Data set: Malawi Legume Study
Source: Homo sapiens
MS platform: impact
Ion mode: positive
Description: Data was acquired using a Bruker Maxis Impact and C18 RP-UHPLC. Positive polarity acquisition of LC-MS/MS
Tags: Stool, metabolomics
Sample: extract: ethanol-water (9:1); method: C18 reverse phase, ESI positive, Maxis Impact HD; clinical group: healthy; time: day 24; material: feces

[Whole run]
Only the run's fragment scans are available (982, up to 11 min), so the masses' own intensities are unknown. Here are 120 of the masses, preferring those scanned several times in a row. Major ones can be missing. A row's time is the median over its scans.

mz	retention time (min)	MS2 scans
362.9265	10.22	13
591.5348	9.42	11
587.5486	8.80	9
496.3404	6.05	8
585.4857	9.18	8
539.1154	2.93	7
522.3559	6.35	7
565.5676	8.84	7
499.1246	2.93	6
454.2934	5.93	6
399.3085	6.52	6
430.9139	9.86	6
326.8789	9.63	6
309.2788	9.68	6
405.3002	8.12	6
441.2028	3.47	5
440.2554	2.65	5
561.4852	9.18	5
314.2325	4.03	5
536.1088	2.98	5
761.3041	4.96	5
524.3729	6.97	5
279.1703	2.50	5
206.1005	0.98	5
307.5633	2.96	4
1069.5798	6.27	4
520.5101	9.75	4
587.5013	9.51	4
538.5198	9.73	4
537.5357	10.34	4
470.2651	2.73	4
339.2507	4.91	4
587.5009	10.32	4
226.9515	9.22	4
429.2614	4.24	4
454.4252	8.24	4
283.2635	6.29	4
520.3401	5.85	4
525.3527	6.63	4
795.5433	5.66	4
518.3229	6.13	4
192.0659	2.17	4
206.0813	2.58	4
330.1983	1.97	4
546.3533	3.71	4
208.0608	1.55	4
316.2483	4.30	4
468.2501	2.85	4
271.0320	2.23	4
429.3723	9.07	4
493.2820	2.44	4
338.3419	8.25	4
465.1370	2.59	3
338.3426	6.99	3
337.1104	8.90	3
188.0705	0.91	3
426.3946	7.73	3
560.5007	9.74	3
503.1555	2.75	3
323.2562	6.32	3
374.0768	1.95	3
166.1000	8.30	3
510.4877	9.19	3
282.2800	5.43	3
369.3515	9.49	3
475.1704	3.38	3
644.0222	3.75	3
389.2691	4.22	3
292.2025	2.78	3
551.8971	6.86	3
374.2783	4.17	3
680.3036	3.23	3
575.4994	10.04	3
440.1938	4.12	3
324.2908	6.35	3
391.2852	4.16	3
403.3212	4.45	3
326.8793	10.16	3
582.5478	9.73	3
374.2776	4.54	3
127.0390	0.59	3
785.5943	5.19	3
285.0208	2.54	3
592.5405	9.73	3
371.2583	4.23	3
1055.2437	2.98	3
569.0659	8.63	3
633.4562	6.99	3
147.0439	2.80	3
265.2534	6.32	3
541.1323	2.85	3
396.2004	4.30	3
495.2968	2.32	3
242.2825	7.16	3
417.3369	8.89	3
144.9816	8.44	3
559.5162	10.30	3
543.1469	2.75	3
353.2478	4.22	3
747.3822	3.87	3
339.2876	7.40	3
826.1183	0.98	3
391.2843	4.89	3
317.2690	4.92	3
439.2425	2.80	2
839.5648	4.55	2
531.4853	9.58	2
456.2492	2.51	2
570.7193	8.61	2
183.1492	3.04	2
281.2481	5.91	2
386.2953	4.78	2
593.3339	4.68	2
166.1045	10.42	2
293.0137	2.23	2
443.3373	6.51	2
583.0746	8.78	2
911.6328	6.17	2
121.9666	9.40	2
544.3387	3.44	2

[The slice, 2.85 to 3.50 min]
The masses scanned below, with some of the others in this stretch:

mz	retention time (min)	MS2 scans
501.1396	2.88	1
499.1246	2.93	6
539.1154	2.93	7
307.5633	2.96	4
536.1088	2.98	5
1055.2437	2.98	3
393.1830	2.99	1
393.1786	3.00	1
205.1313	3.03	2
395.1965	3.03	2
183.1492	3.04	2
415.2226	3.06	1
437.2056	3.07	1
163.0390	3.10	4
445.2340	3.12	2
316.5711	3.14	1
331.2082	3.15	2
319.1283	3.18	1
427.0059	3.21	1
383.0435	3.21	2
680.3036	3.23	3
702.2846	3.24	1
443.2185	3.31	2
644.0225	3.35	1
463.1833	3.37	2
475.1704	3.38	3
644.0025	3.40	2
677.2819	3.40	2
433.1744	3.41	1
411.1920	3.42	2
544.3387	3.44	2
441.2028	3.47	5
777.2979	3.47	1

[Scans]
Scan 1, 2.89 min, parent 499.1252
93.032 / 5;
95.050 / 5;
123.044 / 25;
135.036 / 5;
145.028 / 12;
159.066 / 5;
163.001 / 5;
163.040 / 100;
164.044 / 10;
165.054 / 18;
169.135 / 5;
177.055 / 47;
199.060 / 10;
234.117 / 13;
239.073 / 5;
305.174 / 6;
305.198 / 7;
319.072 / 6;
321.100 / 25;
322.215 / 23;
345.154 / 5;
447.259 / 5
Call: Best ion formula, uncertain: C25H23O11+.
Peak formulas, by exact mass:
  93.032 = C6H5O+
  95.050 = C6H7O+
  123.044 = C7H7O2+
  145.028 = C9H5O2+
  159.066 = C7H11O4+
  163.040 = C9H7O3+
  165.054 = C9H9O3+
  177.055 = C10H9O3+
  199.060 = C9H11O5+

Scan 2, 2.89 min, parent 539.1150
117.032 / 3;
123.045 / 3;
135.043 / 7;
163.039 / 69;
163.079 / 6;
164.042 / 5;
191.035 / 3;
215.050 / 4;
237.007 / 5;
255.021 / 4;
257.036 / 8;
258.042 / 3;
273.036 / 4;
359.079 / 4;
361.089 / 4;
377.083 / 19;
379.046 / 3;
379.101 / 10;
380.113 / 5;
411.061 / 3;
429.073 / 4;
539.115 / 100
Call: Isochlorogenic acid A, O=C(C=Cc1ccc(O)c(O)c1)OC1CC(O)(C(=O)O)CC(OC(=O)C=Cc2ccc(O)c(O)c2)C1O or a close isomer (C25H24O12, [M+Na]+).
Peak formulas, by exact mass:
  117.032 = C8H5O+
  123.045 = C7H7O2+
  135.043 = C8H7O2+
  163.039 = C9H7O3+
  191.035 = C10H7O4+
  359.079 = C18H15O8+
  361.089 = C16H18NaO8+
  377.083 = C16H18NaO9+
  379.046 = C20H11O8+
  539.115 = precursor

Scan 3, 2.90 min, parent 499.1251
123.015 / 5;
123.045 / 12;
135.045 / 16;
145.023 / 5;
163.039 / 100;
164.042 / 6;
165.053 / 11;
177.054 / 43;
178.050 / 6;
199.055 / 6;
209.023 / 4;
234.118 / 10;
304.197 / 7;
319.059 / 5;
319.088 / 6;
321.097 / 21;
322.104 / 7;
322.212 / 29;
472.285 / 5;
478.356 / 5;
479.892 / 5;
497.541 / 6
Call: Ion formula C25H23O11+; adduct and structure open.
Peak formulas, by exact mass:
  123.045 = C7H7O2+
  135.045 = C8H7O2+
  163.039 = C9H7O3+
  177.054 = C10H9O3+
  319.059 = C19H11O5+
  321.097 = C16H17O7+

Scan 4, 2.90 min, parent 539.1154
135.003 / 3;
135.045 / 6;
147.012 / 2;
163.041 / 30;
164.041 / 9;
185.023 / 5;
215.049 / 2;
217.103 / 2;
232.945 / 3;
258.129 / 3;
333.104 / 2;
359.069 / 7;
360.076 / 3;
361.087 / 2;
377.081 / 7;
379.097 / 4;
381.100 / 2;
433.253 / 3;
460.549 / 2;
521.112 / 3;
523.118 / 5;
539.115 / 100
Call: Ion formula C25H24NaO12+; adduct and structure open.

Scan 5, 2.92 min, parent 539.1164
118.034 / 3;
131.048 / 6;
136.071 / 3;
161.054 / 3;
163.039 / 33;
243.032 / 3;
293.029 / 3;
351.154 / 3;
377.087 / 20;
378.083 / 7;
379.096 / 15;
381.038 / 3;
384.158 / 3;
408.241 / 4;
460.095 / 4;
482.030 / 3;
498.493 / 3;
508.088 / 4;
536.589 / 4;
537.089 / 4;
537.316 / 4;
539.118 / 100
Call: Ion formula C25H24NaO12+; adduct and structure open.
Peak formulas, by exact mass:
  131.048 = C7H8NaO+
  163.039 = C9H7O3+
  539.118 = precursor
Candidates for C25H24O12 [M+Na]+, with the chance of each:
  Isochlorogenic acid A, O=C(C=Cc1ccc(O)c(O)c1)OC1CC(O)(C(=O)O)CC(OC(=O)C=Cc2ccc(O)c(O)c2)C1O: 7%
  3,4-di-O-caffeoylquinic acid, O=C(C=Cc1ccc(O)c(O)c1)OC1CC(O)(C(=O)O)CC(O)C1OC(=O)C=Cc1ccc(O)c(O)c1: 4%
  not listed: 89%

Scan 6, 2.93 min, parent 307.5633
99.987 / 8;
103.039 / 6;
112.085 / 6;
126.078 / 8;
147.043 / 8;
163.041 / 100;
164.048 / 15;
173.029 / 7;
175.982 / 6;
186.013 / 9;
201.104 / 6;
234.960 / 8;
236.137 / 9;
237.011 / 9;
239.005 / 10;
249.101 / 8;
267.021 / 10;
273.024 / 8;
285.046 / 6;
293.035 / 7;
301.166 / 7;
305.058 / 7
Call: Low-mass fragments fit 103.039 C4H7O3+.

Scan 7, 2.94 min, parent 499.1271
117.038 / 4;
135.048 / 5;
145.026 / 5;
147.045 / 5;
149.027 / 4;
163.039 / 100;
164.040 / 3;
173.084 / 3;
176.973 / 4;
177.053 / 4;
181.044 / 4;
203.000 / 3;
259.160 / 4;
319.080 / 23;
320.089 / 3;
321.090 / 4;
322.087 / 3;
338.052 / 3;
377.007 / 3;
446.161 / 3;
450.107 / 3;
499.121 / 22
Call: Likely Isochlorogenic acid A, O=C(C=Cc1ccc(O)c(O)c1)OC1CC(O)(C(=O)O)CC(OC(=O)C=Cc2ccc(O)c(O)c2)C1O or a close isomer (C25H24O12, [M+H-H2O]+). A better scan would help confirm this.
Peak formulas, by exact mass:
  147.045 = C9H7O2+
  163.039 = C9H7O3+
  319.080 = C16H15O7+
  499.121 = precursor
Candidates, with the chance of each:
  Isochlorogenic acid A, O=C(C=Cc1ccc(O)c(O)c1)OC1CC(O)(C(=O)O)CC(OC(=O)C=Cc2ccc(O)c(O)c2)C1O as [M+H-H2O]+: 23%
  Cynarin, O=C(C=Cc1ccc(O)c(O)c1)OC1CC(OC(=O)C=Cc2ccc(O)c(O)c2)(C(=O)O)CC(O)C1O as [M+H-H2O]+: 14%
  3,4-di-O-caffeoylquinic acid, O=C(C=Cc1ccc(O)c(O)c1)OC1CC(O)(C(=O)O)CC(O)C1OC(=O)C=Cc1ccc(O)c(O)c1 as [M+H-H2O]+: 11%
  3,4-Dicaffeoyl-1,5-quinolactone, O=C(C=Cc1ccc(O)c(O)c1)OC1CC2(O)CC(OC2=O)C1OC(=O)C=Cc1ccc(O)c(O)c1 as [M+H]+: 9%
  1,4-Dicaffeoylquinic acid, O=C(C=Cc1ccc(O)c(O)c1)OC1C(O)CC(OC(=O)C=Cc2ccc(O)c(O)c2)(C(=O)O)CC1O as [M+H-H2O]+: 5%
  not listed: 38%

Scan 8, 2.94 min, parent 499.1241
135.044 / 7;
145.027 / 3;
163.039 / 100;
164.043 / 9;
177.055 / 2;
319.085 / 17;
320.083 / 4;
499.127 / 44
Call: Ion formula C25H23O11+; adduct and structure open. A better scan would help confirm this.
Peak formulas, by exact mass:
  135.044 = C8H7O2+
  163.039 = C9H7O3+
  499.127 = precursor

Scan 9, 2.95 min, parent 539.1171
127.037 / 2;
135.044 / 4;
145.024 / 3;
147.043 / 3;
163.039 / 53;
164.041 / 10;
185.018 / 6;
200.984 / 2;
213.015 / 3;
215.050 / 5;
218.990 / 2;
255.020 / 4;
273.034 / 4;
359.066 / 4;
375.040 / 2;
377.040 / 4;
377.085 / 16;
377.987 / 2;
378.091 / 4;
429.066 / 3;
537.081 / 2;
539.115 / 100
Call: Isochlorogenic acid A, O=C(C=Cc1ccc(O)c(O)c1)OC1CC(O)(C(=O)O)CC(OC(=O)C=Cc2ccc(O)c(O)c2)C1O or a close isomer (C25H24O12, [M+Na]+).
Peak formulas, by exact mass:
  127.037 = C4H8NaO3+
  135.044 = C8H7O2+
  147.043 = C7H8NaO2+
  163.039 = C9H7O3+
  213.015 = C10H6NaO4+
  539.115 = precursor
Candidates for C25H24O12 [M+Na]+, with the chance of each:
  Isochlorogenic acid A, O=C(C=Cc1ccc(O)c(O)c1)OC1CC(O)(C(=O)O)CC(OC(=O)C=Cc2ccc(O)c(O)c2)C1O: 26%
  O=C(C=Cc1ccc(O)c(O)c1)OC1CC(OC(=O)C=Cc2ccc(O)c(O)c2)C(O)C(O)(C(=O)O)C1: 12%
  1,4-Dicaffeoylquinic acid, O=C(C=Cc1ccc(O)c(O)c1)OC1C(O)CC(OC(=O)C=Cc2ccc(O)c(O)c2)(C(=O)O)CC1O: 9%
  O=C(C=Cc1ccc(O)c(O)c1)OC1CCC(OC(=O)C=Cc2ccc(O)c(O)c2)(C(=O)O)C(O)C1O: 6%
  O=C(C=Cc1ccc(O)c(O)c1)OC1CC(O)(C(=O)O)CC(O)C1OC(=O)C=Cc1cccc(O)c1O: 5%
  not listed: 42%

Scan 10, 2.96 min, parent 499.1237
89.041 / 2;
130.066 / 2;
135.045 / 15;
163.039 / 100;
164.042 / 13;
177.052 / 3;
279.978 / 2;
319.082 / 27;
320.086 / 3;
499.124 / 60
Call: Ion formula C25H23O11+; adduct and structure open.
Peak formulas, by exact mass:
  135.045 = C8H7O2+
  163.039 = C9H7O3+
  319.082 = C16H15O7+
  499.124 = precursor

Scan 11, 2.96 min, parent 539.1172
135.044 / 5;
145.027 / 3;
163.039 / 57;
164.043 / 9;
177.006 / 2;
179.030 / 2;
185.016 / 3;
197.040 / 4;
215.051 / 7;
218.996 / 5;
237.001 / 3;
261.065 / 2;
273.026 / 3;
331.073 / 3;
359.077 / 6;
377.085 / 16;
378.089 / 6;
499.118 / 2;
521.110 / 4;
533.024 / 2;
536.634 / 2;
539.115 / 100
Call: Ion formula C25H24NaO12+; adduct and structure open.
Peak formulas, by exact mass:
  135.044 = C8H7O2+
  145.027 = C7H6NaO2+
  163.039 = C9H7O3+
  237.001 = C8H6NaO7+
  273.026 = C10H9O9+
  359.077 = C18H15O8+
  539.115 = precursor

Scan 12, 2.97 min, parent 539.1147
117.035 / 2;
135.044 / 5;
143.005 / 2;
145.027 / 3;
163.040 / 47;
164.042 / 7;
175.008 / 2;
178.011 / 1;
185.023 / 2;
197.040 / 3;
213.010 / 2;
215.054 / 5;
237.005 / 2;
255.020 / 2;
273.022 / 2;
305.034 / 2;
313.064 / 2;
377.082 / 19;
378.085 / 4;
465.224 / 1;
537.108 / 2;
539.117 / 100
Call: Isochlorogenic acid A, O=C(C=Cc1ccc(O)c(O)c1)OC1CC(O)(C(=O)O)CC(OC(=O)C=Cc2ccc(O)c(O)c2)C1O or a close isomer (C25H24O12, [M+Na]+).
Peak formulas, by exact mass:
  117.035 = C8H5O+
  135.044 = C8H7O2+
  145.027 = C7H6NaO2+
  163.040 = C9H7O3+
  377.082 = C16H18NaO9+
  539.117 = precursor
Candidates for C25H24O12 [M+Na]+, with the chance of each:
  Isochlorogenic acid A, O=C(C=Cc1ccc(O)c(O)c1)OC1CC(O)(C(=O)O)CC(OC(=O)C=Cc2ccc(O)c(O)c2)C1O: 27%
  O=C(C=Cc1ccc(O)c(O)c1)OC1CC(OC(=O)C=Cc2ccc(O)c(O)c2)C(O)C(O)(C(=O)O)C1: 12%
  1,4-Dicaffeoylquinic acid, O=C(C=Cc1ccc(O)c(O)c1)OC1C(O)CC(OC(=O)C=Cc2ccc(O)c(O)c2)(C(=O)O)CC1O: 9%
  O=C(C=Cc1ccc(O)c(O)c1)OC1CCC(OC(=O)C=Cc2ccc(O)c(O)c2)(C(=O)O)C(O)C1O: 6%
  O=C(C=Cc1ccc(O)c(O)c1)OC1CC(O)(C(=O)O)CC(O)C1OC(=O)C=Cc1cccc(O)c1O: 5%
  not listed: 41%

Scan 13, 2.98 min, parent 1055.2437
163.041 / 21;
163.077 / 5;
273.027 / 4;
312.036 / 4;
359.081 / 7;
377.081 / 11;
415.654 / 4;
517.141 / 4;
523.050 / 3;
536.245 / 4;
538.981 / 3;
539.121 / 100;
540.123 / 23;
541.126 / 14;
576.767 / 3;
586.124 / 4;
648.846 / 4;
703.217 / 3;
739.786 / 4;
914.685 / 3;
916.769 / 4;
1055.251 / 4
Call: Appears at about the same time as scan 2, and together they fit one molecule, C25H24O12, as [M+Na]+ there and [2M+Na]+ here. The ion is then C50H48NaO24+.

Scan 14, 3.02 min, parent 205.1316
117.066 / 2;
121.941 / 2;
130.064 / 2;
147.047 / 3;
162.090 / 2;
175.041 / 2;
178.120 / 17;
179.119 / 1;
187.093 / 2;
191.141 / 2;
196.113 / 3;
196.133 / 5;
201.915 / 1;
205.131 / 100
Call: Ion formula C10H18N2NaO+; adduct and structure open. A better scan would help confirm this.

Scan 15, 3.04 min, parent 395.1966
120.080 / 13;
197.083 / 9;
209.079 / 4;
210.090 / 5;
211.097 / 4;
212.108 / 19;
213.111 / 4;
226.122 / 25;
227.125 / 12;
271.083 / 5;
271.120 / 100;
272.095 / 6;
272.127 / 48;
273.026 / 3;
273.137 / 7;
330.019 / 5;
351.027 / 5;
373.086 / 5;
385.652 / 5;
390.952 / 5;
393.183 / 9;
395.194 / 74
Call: Best ion formula, uncertain: C23H27N2O4+. A better scan would help confirm this.
Peak formulas, by exact mass:
  120.080 = C8H10N+
  210.090 = C14H12NO+
  211.097 = C11H15O4+
  212.108 = C14H14NO+
  226.122 = C15H16NO+
  272.127 = C16H18NO3+
  273.137 = C19H17N2+
  395.194 = precursor

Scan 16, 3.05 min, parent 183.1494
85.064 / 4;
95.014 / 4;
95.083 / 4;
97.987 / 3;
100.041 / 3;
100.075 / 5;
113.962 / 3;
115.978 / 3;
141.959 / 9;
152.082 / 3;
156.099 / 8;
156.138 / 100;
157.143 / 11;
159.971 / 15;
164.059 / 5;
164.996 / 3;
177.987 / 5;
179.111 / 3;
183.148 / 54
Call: C10H19N2O+; most likely C10H18N2O as [M+H]+. No structure assigned. A better scan would help confirm this.
Peak formulas, by exact mass:
  85.064 = C5H9O+ loss of C5H10N2
  100.075 = C5H10NO+ loss of C5H9N
  156.138 = C9H18NO+ loss of HCN
  183.148 = precursor

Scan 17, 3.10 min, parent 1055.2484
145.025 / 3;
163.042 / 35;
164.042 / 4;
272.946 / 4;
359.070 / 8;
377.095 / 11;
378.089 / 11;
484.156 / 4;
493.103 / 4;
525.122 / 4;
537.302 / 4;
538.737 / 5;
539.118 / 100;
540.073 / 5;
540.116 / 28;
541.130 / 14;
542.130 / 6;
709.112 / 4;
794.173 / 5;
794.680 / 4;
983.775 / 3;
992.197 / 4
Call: This mass peaks at the same time as that of scan 2, and the two masses fit one molecule, C25H24O12, as [M+Na]+ there and [2M+Na]+ here. The ion is then C50H48NaO24+.

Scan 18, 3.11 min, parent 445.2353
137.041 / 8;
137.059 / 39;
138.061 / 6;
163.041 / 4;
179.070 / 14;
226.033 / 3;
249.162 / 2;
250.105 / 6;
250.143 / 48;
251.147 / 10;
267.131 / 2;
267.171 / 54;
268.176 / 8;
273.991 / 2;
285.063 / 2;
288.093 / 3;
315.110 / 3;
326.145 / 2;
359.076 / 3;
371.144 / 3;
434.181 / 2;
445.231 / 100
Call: [M+H]+ of C24H32N2O6; best candidate, uncertain: JBIR-94, COc1cc(CCC(=O)NCCCCNC(=O)CCc2ccc(O)c(OC)c2)ccc1O.
Peak formulas, by exact mass:
  137.059 = C8H9O2+
  179.070 = C10H11O3+
  226.033 = C9H8NO6+
  250.105 = C13H16NO4+
  250.143 = C14H20NO3+
  267.171 = C14H23N2O3+
  445.231 = precursor
Candidates for C24H32N2O6 [M+H]+, with the chance of each:
  JBIR-94, COc1cc(CCC(=O)NCCCCNC(=O)CCc2ccc(O)c(OC)c2)ccc1O: 58%
  COc1ccc(CCC(=O)NCCCCNC(=O)CCc2ccc(OC)c(O)c2)cc1O (in silico): 3%
  not listed: 39%

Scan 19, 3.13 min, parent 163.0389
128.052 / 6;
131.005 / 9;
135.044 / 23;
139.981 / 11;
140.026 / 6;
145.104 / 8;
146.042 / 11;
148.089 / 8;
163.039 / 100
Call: Best ion formula, uncertain: C9H7O3+.

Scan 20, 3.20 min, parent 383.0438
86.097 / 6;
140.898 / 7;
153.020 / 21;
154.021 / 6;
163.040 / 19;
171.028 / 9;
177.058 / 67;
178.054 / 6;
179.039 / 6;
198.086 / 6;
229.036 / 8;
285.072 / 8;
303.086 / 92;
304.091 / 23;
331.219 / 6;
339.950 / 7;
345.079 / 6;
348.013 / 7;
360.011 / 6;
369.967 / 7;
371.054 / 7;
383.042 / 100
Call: Mass differences fit SO3 to 303.086. Low-mass fragments fit 86.097 C5H12N+.

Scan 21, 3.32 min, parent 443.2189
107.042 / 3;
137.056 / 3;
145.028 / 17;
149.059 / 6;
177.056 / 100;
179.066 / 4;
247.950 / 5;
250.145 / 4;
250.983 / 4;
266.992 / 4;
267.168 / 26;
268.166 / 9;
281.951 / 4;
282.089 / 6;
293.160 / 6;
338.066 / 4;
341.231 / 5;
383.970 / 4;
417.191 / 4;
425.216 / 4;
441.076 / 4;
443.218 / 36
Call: Best ion formula, uncertain: C24H31N2O6+.
Peak formulas, by exact mass:
  145.028 = C9H5O2+
  149.059 = C9H9O2+
  177.056 = C10H9O3+
  443.218 = precursor

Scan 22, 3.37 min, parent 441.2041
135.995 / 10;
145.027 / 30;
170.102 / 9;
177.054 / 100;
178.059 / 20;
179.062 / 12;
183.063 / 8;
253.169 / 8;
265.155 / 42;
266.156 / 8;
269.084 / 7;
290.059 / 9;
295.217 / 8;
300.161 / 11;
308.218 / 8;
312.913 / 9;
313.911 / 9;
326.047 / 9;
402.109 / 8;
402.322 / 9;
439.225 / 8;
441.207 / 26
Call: Likely Diferuloyl putrescine, COc1cc(C=CC(=O)NCCCCNC(=O)C=Cc2ccc(O)c(OC)c2)ccc1O or a close isomer (C24H28N2O6, [M+H]+).
Peak formulas, by exact mass:
  177.054 = C10H9O3+
  179.062 = C12H7N2+
  253.169 = C17H21N2+
  265.155 = C14H21N2O3+
  295.217 = C20H27N2+
  300.161 = C18H22NO3+
  441.207 = precursor
Candidates for C24H28N2O6 [M+H]+, with the chance of each:
  Diferuloyl putrescine, COc1cc(C=CC(=O)NCCCCNC(=O)C=Cc2ccc(O)c(OC)c2)ccc1O: 45%
  COc1ccc(C=CC(=O)NCCCCNC(=O)C=Cc2ccc(OC)c(O)c2)cc1O: 10%
  not listed: 45%

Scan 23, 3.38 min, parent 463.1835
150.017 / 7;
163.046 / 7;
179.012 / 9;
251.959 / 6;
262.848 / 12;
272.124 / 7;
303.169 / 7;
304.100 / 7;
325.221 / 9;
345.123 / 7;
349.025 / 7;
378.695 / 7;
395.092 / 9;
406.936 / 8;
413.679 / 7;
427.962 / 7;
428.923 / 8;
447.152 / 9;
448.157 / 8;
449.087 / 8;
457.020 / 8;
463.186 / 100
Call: Best ion formula, uncertain: C24H28N2NaO6+. A better scan would help confirm this.

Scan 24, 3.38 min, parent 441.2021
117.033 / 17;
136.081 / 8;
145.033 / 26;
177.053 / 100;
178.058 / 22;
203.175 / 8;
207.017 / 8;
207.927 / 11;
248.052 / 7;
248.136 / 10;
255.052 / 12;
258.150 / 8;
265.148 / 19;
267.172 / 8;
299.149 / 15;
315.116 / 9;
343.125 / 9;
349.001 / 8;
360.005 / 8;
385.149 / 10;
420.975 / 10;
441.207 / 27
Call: Likely Diferuloyl putrescine, COc1cc(C=CC(=O)NCCCCNC(=O)C=Cc2ccc(O)c(OC)c2)ccc1O or a close isomer (C24H28N2O6, [M+H]+).
Peak formulas, by exact mass:
  117.033 = C8H5O+
  177.053 = C10H9O3+
  258.150 = C16H20NO2+
  267.172 = C14H23N2O3+
  299.149 = C15H23O6+
  441.207 = precursor
Candidates for C24H28N2O6 [M+H]+, with the chance of each:
  Diferuloyl putrescine, COc1cc(C=CC(=O)NCCCCNC(=O)C=Cc2ccc(O)c(OC)c2)ccc1O: 34%
  COc1ccc(C=CC(=O)NCCCCNC(=O)C=Cc2ccc(OC)c(O)c2)cc1O: 9%
  not listed: 57%

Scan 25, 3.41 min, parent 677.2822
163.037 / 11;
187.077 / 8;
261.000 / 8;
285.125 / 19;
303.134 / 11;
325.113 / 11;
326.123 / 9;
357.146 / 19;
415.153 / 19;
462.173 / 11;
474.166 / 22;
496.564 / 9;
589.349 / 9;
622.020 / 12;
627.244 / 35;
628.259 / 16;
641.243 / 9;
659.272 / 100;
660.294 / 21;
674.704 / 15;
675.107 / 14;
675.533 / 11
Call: Mass differences fit H2O to 659.272. Candidate ion formulas, none certain: C38H42N2NaO8+ 0.23.

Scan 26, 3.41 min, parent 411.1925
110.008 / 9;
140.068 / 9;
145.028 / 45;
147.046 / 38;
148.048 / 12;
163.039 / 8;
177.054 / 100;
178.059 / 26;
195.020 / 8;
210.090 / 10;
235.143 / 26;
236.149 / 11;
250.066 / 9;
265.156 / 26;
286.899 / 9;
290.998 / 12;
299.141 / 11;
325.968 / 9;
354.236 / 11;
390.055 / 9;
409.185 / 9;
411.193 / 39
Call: C23H27N2O5+; most likely C23H26N2O5 as [M+H]+. No structure assigned. Likely class: Cinnamic acids and derivatives.
Peak formulas, by exact mass:
  110.008 = CH4NO5+
  145.028 = C9H5O2+
  163.039 = C9H7O3+
  177.054 = C10H9O3+
  235.143 = C13H19N2O2+
  265.156 = C14H21N2O3+
  411.193 = precursor
Candidates for C23H26N2O5 [M+H]+, with the chance of each:
  COc1cc(C=CC(=O)NCCCCNC(=O)C=Cc2ccc(O)cc2)ccc1O: 39%
  Coumaroyl feruloylputrescine, COc1cc(C=CC(=O)N(CCCCN)C(=O)C=Cc2ccc(O)cc2)ccc1O: 4%
  not listed: 57%

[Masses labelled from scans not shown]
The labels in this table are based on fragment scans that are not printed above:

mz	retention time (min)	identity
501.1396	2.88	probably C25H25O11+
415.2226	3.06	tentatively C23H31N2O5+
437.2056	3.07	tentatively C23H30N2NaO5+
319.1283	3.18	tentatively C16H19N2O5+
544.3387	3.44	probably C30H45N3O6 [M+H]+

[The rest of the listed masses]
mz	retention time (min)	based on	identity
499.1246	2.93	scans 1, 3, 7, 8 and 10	likely Isochlorogenic acid A or an isomer, C25H24O12 [M+H-H2O]+
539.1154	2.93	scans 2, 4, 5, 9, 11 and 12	Isochlorogenic acid A or an isomer, C25H24O12 [M+Na]+
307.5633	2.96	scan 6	no label
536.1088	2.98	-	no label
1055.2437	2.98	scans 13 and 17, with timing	probably [2M+Na]+ of the molecule that gives 539.1154 (Isochlorogenic acid A or an isomer)
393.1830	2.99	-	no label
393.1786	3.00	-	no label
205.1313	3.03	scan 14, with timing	probably [M+Na]+ of the molecule that gives 183.1492 (C10H18N2O)
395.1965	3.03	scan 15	tentatively C23H27N2O4+
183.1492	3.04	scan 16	probably C10H18N2O [M+H]+
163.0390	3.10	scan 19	tentatively C9H7O3+
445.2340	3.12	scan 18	tentatively JBIR-94, C24H32N2O6 [M+H]+
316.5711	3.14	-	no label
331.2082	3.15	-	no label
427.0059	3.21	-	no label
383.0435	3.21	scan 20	no label
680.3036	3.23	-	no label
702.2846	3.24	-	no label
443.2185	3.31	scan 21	tentatively C24H31N2O6+
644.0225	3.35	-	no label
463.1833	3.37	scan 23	tentatively C24H28N2NaO6+
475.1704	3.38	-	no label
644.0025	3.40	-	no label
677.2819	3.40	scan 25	no label
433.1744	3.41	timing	probably [M+Na]+ of the molecule that gives 411.1920 (C23H26N2O5)
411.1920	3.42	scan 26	probably C23H26N2O5 [M+H]+
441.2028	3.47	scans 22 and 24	likely Diferuloyl putrescine or an isomer, C24H28N2O6 [M+H]+
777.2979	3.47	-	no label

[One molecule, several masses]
- At 2.93 min, 2 masses probably come from one molecule, Isochlorogenic acid A or an isomer (C25H24O12): 539.1154 [M+Na]+ and 1055.2437 [2M+Na]+.
- At 3.04 min, 2 masses probably come from one molecule, C10H18N2O: 183.1492 [M+H]+ and 205.1313 [M+Na]+.
- At 3.42 min, 2 masses probably come from one molecule, C23H26N2O5: 411.1920 [M+H]+ and 433.1744 [M+Na]+.